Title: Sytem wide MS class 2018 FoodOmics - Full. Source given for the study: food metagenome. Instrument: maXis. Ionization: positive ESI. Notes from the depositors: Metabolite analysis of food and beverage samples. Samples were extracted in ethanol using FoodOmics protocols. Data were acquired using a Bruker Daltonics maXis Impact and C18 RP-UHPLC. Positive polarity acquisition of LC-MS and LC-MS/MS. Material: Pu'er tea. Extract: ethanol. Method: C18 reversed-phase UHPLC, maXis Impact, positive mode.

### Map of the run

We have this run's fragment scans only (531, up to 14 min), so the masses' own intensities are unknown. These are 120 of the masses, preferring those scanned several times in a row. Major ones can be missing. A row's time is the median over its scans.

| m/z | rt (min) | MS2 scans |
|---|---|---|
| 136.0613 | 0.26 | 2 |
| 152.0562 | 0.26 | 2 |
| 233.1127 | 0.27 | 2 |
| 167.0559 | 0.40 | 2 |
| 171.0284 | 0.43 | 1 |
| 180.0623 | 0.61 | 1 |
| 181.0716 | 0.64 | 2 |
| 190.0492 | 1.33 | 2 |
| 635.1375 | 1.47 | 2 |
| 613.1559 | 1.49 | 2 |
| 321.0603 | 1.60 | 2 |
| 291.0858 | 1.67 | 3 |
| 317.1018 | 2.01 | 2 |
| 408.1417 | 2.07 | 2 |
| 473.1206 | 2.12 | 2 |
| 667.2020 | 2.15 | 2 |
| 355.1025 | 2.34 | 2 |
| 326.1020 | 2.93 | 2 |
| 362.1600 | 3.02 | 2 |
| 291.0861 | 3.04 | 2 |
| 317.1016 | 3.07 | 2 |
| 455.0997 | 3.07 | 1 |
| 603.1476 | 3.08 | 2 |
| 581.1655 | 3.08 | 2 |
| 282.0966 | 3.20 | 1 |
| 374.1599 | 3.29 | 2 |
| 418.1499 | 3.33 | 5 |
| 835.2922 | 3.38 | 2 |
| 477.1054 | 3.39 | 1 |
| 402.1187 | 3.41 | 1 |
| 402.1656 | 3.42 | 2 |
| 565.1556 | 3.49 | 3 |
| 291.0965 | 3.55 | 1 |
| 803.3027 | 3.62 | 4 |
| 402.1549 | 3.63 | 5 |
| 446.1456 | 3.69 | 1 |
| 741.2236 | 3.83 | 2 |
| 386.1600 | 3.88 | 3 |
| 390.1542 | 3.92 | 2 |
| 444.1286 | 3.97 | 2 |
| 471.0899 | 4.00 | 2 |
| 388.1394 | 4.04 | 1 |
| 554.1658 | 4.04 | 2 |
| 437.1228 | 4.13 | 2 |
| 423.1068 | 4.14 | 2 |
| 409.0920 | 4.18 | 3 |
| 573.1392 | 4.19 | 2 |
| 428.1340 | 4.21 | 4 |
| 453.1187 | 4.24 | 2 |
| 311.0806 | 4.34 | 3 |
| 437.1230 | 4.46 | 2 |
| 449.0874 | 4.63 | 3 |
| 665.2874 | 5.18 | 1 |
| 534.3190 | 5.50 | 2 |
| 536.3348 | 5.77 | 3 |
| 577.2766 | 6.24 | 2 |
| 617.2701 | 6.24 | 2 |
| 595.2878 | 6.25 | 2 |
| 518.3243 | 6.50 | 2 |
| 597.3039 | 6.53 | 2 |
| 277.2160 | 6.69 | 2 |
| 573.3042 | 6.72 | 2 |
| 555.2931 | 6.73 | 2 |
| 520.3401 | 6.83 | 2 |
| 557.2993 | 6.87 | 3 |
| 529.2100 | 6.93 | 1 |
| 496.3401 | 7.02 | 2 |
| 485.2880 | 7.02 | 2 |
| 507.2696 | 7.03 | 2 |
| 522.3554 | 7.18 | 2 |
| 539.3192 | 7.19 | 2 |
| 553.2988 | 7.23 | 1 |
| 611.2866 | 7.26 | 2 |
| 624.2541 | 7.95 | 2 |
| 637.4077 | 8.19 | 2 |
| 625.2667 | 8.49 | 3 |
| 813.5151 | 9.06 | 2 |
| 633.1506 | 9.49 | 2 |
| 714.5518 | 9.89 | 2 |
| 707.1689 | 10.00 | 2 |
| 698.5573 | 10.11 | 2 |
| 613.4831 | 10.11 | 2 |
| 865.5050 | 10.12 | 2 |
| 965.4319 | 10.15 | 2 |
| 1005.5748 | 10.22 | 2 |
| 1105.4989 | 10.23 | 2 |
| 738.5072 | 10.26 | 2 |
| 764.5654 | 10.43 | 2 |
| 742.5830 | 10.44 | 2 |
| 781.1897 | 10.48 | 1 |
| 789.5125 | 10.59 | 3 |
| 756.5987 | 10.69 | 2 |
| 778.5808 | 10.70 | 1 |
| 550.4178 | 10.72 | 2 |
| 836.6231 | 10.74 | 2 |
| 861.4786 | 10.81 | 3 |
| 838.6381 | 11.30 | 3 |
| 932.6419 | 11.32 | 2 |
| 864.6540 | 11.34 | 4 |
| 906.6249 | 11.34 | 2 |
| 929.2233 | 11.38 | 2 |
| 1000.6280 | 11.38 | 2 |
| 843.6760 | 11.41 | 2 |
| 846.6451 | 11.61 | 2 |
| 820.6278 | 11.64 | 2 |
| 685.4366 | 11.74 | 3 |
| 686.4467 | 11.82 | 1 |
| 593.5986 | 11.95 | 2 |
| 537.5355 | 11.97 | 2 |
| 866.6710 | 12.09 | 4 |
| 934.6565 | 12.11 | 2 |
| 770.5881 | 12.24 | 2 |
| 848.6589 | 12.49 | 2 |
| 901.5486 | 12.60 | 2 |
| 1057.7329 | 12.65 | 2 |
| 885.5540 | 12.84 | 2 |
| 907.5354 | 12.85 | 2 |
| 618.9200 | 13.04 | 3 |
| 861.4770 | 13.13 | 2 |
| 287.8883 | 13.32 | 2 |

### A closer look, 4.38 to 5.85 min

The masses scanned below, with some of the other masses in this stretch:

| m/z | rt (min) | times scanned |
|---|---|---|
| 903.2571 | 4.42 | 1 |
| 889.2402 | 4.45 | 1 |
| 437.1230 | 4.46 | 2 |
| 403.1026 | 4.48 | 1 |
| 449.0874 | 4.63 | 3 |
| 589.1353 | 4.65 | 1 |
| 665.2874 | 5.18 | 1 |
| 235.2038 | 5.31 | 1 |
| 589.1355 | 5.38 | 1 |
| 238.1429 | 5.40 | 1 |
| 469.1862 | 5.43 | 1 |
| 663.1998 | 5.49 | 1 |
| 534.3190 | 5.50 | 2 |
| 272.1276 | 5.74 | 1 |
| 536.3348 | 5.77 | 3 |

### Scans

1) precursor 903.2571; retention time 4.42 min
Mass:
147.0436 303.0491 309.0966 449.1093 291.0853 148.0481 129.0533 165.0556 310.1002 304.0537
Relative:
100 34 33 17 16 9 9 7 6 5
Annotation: Composition C42H47O22+; not identified further.
Fragment ions: 309.0966 C15H17O7+; 303.0491 C15H11O7+; 291.0853 C15H15O6+; 147.0436 C9H7O2+; 129.0533 C6H9O3+

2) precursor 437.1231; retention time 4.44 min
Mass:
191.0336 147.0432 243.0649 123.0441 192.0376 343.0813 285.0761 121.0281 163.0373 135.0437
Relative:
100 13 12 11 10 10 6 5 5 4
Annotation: Likely formula C24H20O8 ([M+H]+, ion C24H21O8+).
Fragment ions: 343.0813 C18H15O7+ (loss of C6H6O); 285.0761 C16H13O5+; 243.0649 C14H11O4+; 191.0336 C10H7O4+; 147.0432 C9H7O2+; 135.0437 C8H7O2+; 123.0441 C7H7O2+; 121.0281 C7H5O2+

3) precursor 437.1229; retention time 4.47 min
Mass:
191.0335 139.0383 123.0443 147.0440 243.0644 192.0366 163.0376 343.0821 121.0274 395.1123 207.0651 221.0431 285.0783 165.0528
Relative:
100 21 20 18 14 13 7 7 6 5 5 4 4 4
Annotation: Likely formula C24H20O8 ([M+H]+, ion C24H21O8+).
Fragment ions: 395.1123 C22H19O7+ (loss of C2H2O); 343.0821 C18H15O7+ (loss of C6H6O); 243.0644 C14H11O4+; 221.0431 C11H9O5+; 207.0651 C11H11O4+; 191.0335 C10H7O4+; 163.0376 C9H7O3+; 147.0440 C9H7O2+; 139.0383 C7H7O3+; 123.0443 C7H7O2+; 121.0274 C7H5O2+

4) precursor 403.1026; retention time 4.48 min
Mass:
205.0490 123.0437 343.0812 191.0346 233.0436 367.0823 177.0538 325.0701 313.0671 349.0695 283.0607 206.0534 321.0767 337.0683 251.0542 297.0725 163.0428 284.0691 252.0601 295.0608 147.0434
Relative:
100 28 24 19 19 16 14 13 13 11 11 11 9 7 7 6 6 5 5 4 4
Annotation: Precursor loses 2 H2O to 367.0823, 3 H2O to 349.0695, C2H4O2 to 343.0812. Ranked ion formulas (unconfirmed): C21H23O4S2+, score 0.23. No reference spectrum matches.

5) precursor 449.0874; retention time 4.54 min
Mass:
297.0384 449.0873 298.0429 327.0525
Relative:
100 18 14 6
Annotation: [M+H]+ of C24H16O9, probably Mururin A, O=c1cc2oc3cc4c(c5oc(O)cc(c2cc1O)c35)CC(O)C(c1ccc(O)c(O)c1)O4.
Ranked candidates for C24H16O9 [M+H]+: Mururin A, O=c1cc2oc3cc4c(c5oc(O)cc(c2cc1O)c35)CC(O)C(c1ccc(O)c(O)c1)O4 78%; not listed 22%
Fragment ions: 449.0873 precursor; 297.0384 C16H9O6+

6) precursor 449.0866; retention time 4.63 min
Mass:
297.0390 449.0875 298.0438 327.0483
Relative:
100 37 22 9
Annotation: [M+H]+ of C24H16O9, probably Mururin A, O=c1cc2oc3cc4c(c5oc(O)cc(c2cc1O)c35)CC(O)C(c1ccc(O)c(O)c1)O4.
Ranked candidates for C24H16O9 [M+H]+: Mururin A, O=c1cc2oc3cc4c(c5oc(O)cc(c2cc1O)c35)CC(O)C(c1ccc(O)c(O)c1)O4 78%; not listed 22%
Fragment ions: 449.0875 precursor; 327.0483 C17H11O7+; 297.0390 C16H9O6+

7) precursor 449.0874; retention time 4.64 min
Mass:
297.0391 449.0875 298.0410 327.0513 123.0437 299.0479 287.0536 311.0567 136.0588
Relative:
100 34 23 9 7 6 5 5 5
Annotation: [M+H]+ of C24H16O9, probably Mururin A, O=c1cc2oc3cc4c(c5oc(O)cc(c2cc1O)c35)CC(O)C(c1ccc(O)c(O)c1)O4. Likely class: Flavonoids.
Ranked candidates for C24H16O9 [M+H]+: Mururin A, O=c1cc2oc3cc4c(c5oc(O)cc(c2cc1O)c35)CC(O)C(c1ccc(O)c(O)c1)O4 78%; not listed 22%
Fragment ions: 449.0875 precursor; 327.0513 C17H11O7+; 297.0391 C16H9O6+; 287.0536 C15H11O6+; 123.0437 C7H7O2+

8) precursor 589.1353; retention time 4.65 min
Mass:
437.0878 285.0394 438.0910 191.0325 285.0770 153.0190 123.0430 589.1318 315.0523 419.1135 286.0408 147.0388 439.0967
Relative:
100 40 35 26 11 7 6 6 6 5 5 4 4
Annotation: Likely formula C31H24O12 ([M+H]+, ion C31H25O12+).
Fragment ions: 589.1318 precursor; 437.0878 C23H17O9+; 419.1135 C24H19O7+; 285.0770 C16H13O5+; 285.0394 C15H9O6+; 191.0325 C10H7O4+; 153.0190 C7H5O4+; 123.0430 C7H7O2+

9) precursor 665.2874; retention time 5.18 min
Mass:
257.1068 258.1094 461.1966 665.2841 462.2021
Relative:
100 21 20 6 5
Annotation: Best ion formula, uncertain: C40H37N6O4+.
Ranked candidates for C40H36N6O4 [M+H]+: Asperazine, O=C1NC(Cc2c[nH]c3c(C45CC6C(=O)NC(Cc7ccccc7)C(=O)N6C4Nc4ccccc45)cccc23)C(=O)NC1Cc1ccccc1 16%; Luchunazine D, O=C1NC(Cc2c(-c3cccc4c(CC5NC(=O)C(Cc6ccccc6)NC5=O)c[nH]c34)[nH]c3ccccc23)C(=O)NC1Cc1ccccc1 14%; O=C1NC(Cc2c[nH]c3c(-n4cc(CC5NC(=O)C(Cc6ccccc6)NC5=O)c5ccccc54)cccc23)C(=O)NC1Cc1ccccc1 (in silico) 3%; not listed 67%
Fragment ions: 665.2841 precursor; 257.1068 C18H13N2+

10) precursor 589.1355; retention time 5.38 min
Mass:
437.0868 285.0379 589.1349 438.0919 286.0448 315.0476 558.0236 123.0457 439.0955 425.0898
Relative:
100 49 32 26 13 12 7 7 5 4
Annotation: Likely formula C31H24O12 ([M+H]+, ion C31H25O12+).
Fragment ions: 589.1349 precursor; 437.0868 C23H17O9+; 315.0476 C16H11O7+; 286.0448 C15H10O6+•; 285.0379 C15H9O6+

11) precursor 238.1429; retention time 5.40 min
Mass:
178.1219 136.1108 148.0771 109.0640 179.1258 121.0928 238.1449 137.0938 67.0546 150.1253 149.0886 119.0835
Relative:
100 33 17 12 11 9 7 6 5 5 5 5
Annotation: Likely formula C13H19NO3 ([M+H]+, ion C13H20NO3+).
Fragment ions: 238.1449 precursor; 178.1219 C11H16NO+ (loss of C2H4O2); 136.1108 C9H14N+; 109.0640 C7H9O+; 67.0546 C5H7+

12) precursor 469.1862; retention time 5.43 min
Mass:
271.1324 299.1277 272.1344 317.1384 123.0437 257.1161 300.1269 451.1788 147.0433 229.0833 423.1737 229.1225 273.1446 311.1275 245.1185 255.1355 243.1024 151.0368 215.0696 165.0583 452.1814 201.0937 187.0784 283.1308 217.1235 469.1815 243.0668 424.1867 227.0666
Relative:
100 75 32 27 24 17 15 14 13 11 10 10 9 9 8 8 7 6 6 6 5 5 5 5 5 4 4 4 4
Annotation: Ranked ion formulas (unconfirmed): C24H26FN4O5+, score 0.24. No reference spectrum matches.

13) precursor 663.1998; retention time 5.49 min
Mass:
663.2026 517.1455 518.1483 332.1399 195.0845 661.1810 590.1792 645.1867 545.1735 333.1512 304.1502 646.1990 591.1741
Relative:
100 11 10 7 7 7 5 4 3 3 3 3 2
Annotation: Precursor loses H2O to 645.1867. Ranked ion formulas (unconfirmed): C35H36O11P+, score 0.26; C23H40N2O18P+, score 0.09. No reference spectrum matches.

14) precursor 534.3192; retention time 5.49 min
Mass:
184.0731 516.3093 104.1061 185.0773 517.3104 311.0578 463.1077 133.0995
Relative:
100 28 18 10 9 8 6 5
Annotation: Likely the lipid PC 18:2 (C26H48NO8P, [M+H]+).
Fragment ions: 516.3093 C26H47NO7P+ (loss of H2O); 184.0731 C5H15NO4P+; 104.1061 C5H14NO+

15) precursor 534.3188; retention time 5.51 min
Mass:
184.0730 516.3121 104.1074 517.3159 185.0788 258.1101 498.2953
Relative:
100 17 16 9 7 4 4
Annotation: Tentatively the lipid LPC 18:3;O (C26H48NO8P, [M+H]+).
Fragment ions: 498.2953 C26H45NO6P+ (loss of 2 H2O); 184.0730 C5H15NO4P+; 104.1074 C5H14NO+

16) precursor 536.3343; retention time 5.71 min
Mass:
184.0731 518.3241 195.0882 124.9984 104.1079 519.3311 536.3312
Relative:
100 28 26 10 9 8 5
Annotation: Tentatively the lipid LPC 18:2;O (C26H50NO8P, [M+H]+).
Fragment ions: 536.3312 precursor; 518.3241 C26H49NO7P+ (loss of H2O); 195.0882 C10H13NO3+•; 184.0731 C5H15NO4P+; 124.9984 C2H6O4P+

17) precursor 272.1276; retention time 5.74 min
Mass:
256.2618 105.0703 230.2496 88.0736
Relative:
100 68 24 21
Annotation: Best ion formula, uncertain: C16H18NO3+. Much of the strong signal is not assigned to this ion.

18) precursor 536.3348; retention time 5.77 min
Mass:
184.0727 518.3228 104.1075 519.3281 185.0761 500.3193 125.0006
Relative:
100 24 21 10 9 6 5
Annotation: Likely formula C26H50NO8P ([M+H]+, ion C26H51NO8P+).
Fragment ions: 518.3228 C26H49NO7P+ (loss of H2O); 184.0727 C5H15NO4P+; 125.0006 C2H6O4P+; 104.1075 C5H14NO+

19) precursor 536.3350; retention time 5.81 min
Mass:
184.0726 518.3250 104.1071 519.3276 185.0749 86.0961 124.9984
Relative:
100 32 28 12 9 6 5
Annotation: Likely formula C26H50NO8P ([M+H]+, ion C26H51NO8P+).
Fragment ions: 518.3250 C26H49NO7P+ (loss of H2O); 184.0726 C5H15NO4P+; 124.9984 C2H6O4P+; 104.1071 C5H14NO+; 86.0961 C5H12N+

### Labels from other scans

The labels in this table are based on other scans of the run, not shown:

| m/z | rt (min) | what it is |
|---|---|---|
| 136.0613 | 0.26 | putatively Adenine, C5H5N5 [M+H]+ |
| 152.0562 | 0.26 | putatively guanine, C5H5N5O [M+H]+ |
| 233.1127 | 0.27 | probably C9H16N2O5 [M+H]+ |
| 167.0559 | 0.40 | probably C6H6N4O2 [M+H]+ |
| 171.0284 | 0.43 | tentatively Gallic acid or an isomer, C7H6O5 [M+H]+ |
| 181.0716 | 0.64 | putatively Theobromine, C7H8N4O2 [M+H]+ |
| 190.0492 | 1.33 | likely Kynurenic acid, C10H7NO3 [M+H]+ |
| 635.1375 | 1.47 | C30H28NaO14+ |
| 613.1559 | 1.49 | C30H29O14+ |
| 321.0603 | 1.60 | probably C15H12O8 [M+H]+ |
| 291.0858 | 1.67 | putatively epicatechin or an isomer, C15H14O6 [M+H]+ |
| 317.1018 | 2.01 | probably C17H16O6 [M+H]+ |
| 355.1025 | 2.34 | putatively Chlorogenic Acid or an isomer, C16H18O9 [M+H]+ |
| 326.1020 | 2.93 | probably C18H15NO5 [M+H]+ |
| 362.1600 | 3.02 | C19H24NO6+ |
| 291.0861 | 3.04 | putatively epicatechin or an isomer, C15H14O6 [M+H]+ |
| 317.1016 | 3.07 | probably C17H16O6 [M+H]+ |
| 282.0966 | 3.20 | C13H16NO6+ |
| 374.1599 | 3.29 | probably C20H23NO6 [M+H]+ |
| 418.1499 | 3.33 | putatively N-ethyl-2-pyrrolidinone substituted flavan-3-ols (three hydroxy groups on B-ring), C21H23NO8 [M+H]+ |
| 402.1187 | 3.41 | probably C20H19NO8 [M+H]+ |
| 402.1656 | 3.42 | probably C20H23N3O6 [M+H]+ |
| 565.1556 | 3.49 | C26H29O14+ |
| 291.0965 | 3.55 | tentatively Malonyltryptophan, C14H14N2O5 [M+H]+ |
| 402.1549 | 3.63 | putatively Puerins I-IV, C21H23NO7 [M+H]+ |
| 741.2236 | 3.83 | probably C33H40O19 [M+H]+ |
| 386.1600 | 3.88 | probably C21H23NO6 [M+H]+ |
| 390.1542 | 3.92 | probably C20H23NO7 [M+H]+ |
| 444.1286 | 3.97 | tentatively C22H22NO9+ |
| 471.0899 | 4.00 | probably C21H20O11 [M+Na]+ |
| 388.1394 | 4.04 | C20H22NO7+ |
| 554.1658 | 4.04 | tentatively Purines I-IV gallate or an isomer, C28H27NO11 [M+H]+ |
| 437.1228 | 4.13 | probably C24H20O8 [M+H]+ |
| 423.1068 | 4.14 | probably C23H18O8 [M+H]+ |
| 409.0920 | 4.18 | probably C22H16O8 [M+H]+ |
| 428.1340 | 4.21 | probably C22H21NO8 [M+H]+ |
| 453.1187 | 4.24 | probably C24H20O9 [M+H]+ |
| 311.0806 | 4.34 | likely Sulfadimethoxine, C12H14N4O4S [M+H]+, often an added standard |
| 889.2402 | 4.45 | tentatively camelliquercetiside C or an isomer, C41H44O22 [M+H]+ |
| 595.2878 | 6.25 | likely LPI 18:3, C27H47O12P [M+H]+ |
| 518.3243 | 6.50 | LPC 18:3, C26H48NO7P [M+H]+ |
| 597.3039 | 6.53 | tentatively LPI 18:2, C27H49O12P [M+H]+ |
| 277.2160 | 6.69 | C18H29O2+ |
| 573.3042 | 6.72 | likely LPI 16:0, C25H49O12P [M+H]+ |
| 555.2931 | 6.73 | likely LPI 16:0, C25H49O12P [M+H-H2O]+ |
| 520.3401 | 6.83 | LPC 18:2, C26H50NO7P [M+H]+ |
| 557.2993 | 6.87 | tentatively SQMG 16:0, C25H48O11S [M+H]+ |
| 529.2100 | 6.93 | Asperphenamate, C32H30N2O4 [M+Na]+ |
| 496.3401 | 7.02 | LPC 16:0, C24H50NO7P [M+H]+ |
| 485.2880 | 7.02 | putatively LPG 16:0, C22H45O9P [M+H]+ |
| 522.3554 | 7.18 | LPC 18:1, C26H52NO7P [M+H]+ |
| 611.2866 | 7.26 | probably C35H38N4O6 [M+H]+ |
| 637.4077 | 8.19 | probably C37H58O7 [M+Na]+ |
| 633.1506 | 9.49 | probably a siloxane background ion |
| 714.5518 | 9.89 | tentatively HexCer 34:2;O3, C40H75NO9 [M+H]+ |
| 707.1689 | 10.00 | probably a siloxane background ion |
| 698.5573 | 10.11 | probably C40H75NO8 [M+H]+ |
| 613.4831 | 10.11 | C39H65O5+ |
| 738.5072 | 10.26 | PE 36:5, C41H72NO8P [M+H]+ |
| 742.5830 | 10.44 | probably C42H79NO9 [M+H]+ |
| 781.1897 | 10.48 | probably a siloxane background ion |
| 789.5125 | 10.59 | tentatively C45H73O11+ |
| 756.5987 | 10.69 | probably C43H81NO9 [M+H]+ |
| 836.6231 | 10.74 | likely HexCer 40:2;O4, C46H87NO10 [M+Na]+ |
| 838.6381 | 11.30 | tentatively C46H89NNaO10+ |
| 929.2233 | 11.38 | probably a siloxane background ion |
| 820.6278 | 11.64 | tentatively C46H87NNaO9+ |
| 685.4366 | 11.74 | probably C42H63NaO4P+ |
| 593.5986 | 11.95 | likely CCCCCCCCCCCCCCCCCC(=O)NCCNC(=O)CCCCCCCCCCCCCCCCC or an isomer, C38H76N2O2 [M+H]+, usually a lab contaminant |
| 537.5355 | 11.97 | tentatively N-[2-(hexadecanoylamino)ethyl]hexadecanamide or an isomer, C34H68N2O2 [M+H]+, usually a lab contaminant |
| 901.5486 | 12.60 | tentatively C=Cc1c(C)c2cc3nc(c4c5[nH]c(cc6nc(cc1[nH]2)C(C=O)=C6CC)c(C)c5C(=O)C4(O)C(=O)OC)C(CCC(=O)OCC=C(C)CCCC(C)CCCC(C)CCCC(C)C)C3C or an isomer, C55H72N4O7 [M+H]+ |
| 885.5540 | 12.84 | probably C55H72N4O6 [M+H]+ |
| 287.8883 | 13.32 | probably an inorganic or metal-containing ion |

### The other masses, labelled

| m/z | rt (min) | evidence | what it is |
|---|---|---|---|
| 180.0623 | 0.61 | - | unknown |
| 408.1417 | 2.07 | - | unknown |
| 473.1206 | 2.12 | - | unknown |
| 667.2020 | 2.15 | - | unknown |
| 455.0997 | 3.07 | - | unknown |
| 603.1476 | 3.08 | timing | probably [2M+Na]+ of the molecule that gives 291.0861 (putatively epicatechin or an isomer) |
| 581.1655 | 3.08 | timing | probably [2M+H]+ of the molecule that gives 291.0861 (putatively epicatechin or an isomer) |
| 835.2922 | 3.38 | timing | probably [2M+H]+ of the molecule that gives 418.1499 (C21H23NO8) |
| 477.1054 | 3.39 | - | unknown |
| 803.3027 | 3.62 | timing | probably [2M+H]+ of the molecule that gives 402.1549 (putatively Puerins I-IV) |
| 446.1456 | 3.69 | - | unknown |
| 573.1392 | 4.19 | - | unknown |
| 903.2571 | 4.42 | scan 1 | C42H47O22+ |
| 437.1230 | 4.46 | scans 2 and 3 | probably C24H20O8 [M+H]+ |
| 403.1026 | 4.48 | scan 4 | unknown |
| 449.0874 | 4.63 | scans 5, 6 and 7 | likely Mururin A, C24H16O9 [M+H]+ |
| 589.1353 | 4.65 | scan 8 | probably C31H24O12 [M+H]+ |
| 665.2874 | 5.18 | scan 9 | tentatively C40H37N6O4+ |
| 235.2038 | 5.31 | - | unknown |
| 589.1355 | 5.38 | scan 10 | probably C31H24O12 [M+H]+ |
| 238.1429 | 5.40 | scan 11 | probably C13H19NO3 [M+H]+ |
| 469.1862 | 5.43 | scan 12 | unknown |
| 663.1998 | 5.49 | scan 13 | unknown |
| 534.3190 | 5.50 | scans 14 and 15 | likely PC 18:2, C26H48NO8P [M+H]+ |
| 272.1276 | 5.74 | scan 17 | tentatively C16H18NO3+ (the spectrum may be mixed) |
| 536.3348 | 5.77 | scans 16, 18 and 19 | tentatively LPC 18:2;O, C26H50NO8P [M+H]+ |
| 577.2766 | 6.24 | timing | probably [M+H-H2O]+ of the molecule that gives 595.2878 (likely LPI 18:3) |
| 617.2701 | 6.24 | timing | probably [M+Na]+ of the molecule that gives 595.2878 (likely LPI 18:3) |
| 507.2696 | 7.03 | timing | probably [M+Na]+ of the molecule that gives 485.2880 (putatively LPG 16:0) |
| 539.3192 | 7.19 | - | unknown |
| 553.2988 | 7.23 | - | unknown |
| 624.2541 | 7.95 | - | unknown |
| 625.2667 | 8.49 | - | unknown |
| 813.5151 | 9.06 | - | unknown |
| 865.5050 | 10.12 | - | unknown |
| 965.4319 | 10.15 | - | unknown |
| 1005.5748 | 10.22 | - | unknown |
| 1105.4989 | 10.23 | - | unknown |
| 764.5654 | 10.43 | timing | probably [M+Na]+ of the molecule that gives 742.5830 (C42H79NO9) |
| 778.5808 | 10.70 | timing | probably [M+Na]+ of the molecule that gives 756.5987 (C43H81NO9) |
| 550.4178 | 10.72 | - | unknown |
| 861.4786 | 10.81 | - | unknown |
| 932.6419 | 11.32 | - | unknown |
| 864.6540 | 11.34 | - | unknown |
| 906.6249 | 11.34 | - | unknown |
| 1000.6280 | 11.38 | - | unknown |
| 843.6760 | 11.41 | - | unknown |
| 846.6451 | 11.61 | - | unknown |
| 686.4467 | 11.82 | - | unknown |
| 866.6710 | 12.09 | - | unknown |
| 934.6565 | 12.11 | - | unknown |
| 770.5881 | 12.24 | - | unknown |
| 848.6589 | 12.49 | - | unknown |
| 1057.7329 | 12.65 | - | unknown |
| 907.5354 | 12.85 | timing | probably [M+Na]+ of the molecule that gives 885.5540 (C55H72N4O6) |
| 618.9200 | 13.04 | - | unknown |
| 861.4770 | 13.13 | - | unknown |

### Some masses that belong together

- At 3.04 min, 3 masses probably come from one molecule, putatively epicatechin or an isomer (C15H14O6): 291.0861 [M+H]+, 581.1655 [2M+H]+ and 603.1476 [2M+Na]+.
- At 3.33 min, 2 masses probably come from one molecule, putatively N-ethyl-2-pyrrolidinone substituted flavan-3-ols (three hydroxy groups on B-ring) (C21H23NO8): 418.1499 [M+H]+ and 835.2922 [2M+H]+.
- At 3.63 min, 2 masses probably come from one molecule, putatively Puerins I-IV (C21H23NO7): 402.1549 [M+H]+ and 803.3027 [2M+H]+.
- At 6.25 min, 3 masses probably come from one molecule, likely LPI 18:3 (C27H47O12P): 595.2878 [M+H]+, 617.2701 [M+Na]+ and 577.2766 [M+H-H2O]+.
- At 7.02 min, 2 masses probably come from one molecule, putatively LPG 16:0 (C22H45O9P): 485.2880 [M+H]+ and 507.2696 [M+Na]+.
- At 10.44 min, 2 masses probably come from one molecule, C42H79NO9: 742.5830 [M+H]+ and 764.5654 [M+Na]+.
- At 10.69 min, 2 masses probably come from one molecule, C43H81NO9: 756.5987 [M+H]+ and 778.5808 [M+Na]+.
- At 12.84 min, 2 masses probably come from one molecule, C55H72N4O6: 885.5540 [M+H]+ and 907.5354 [M+Na]+.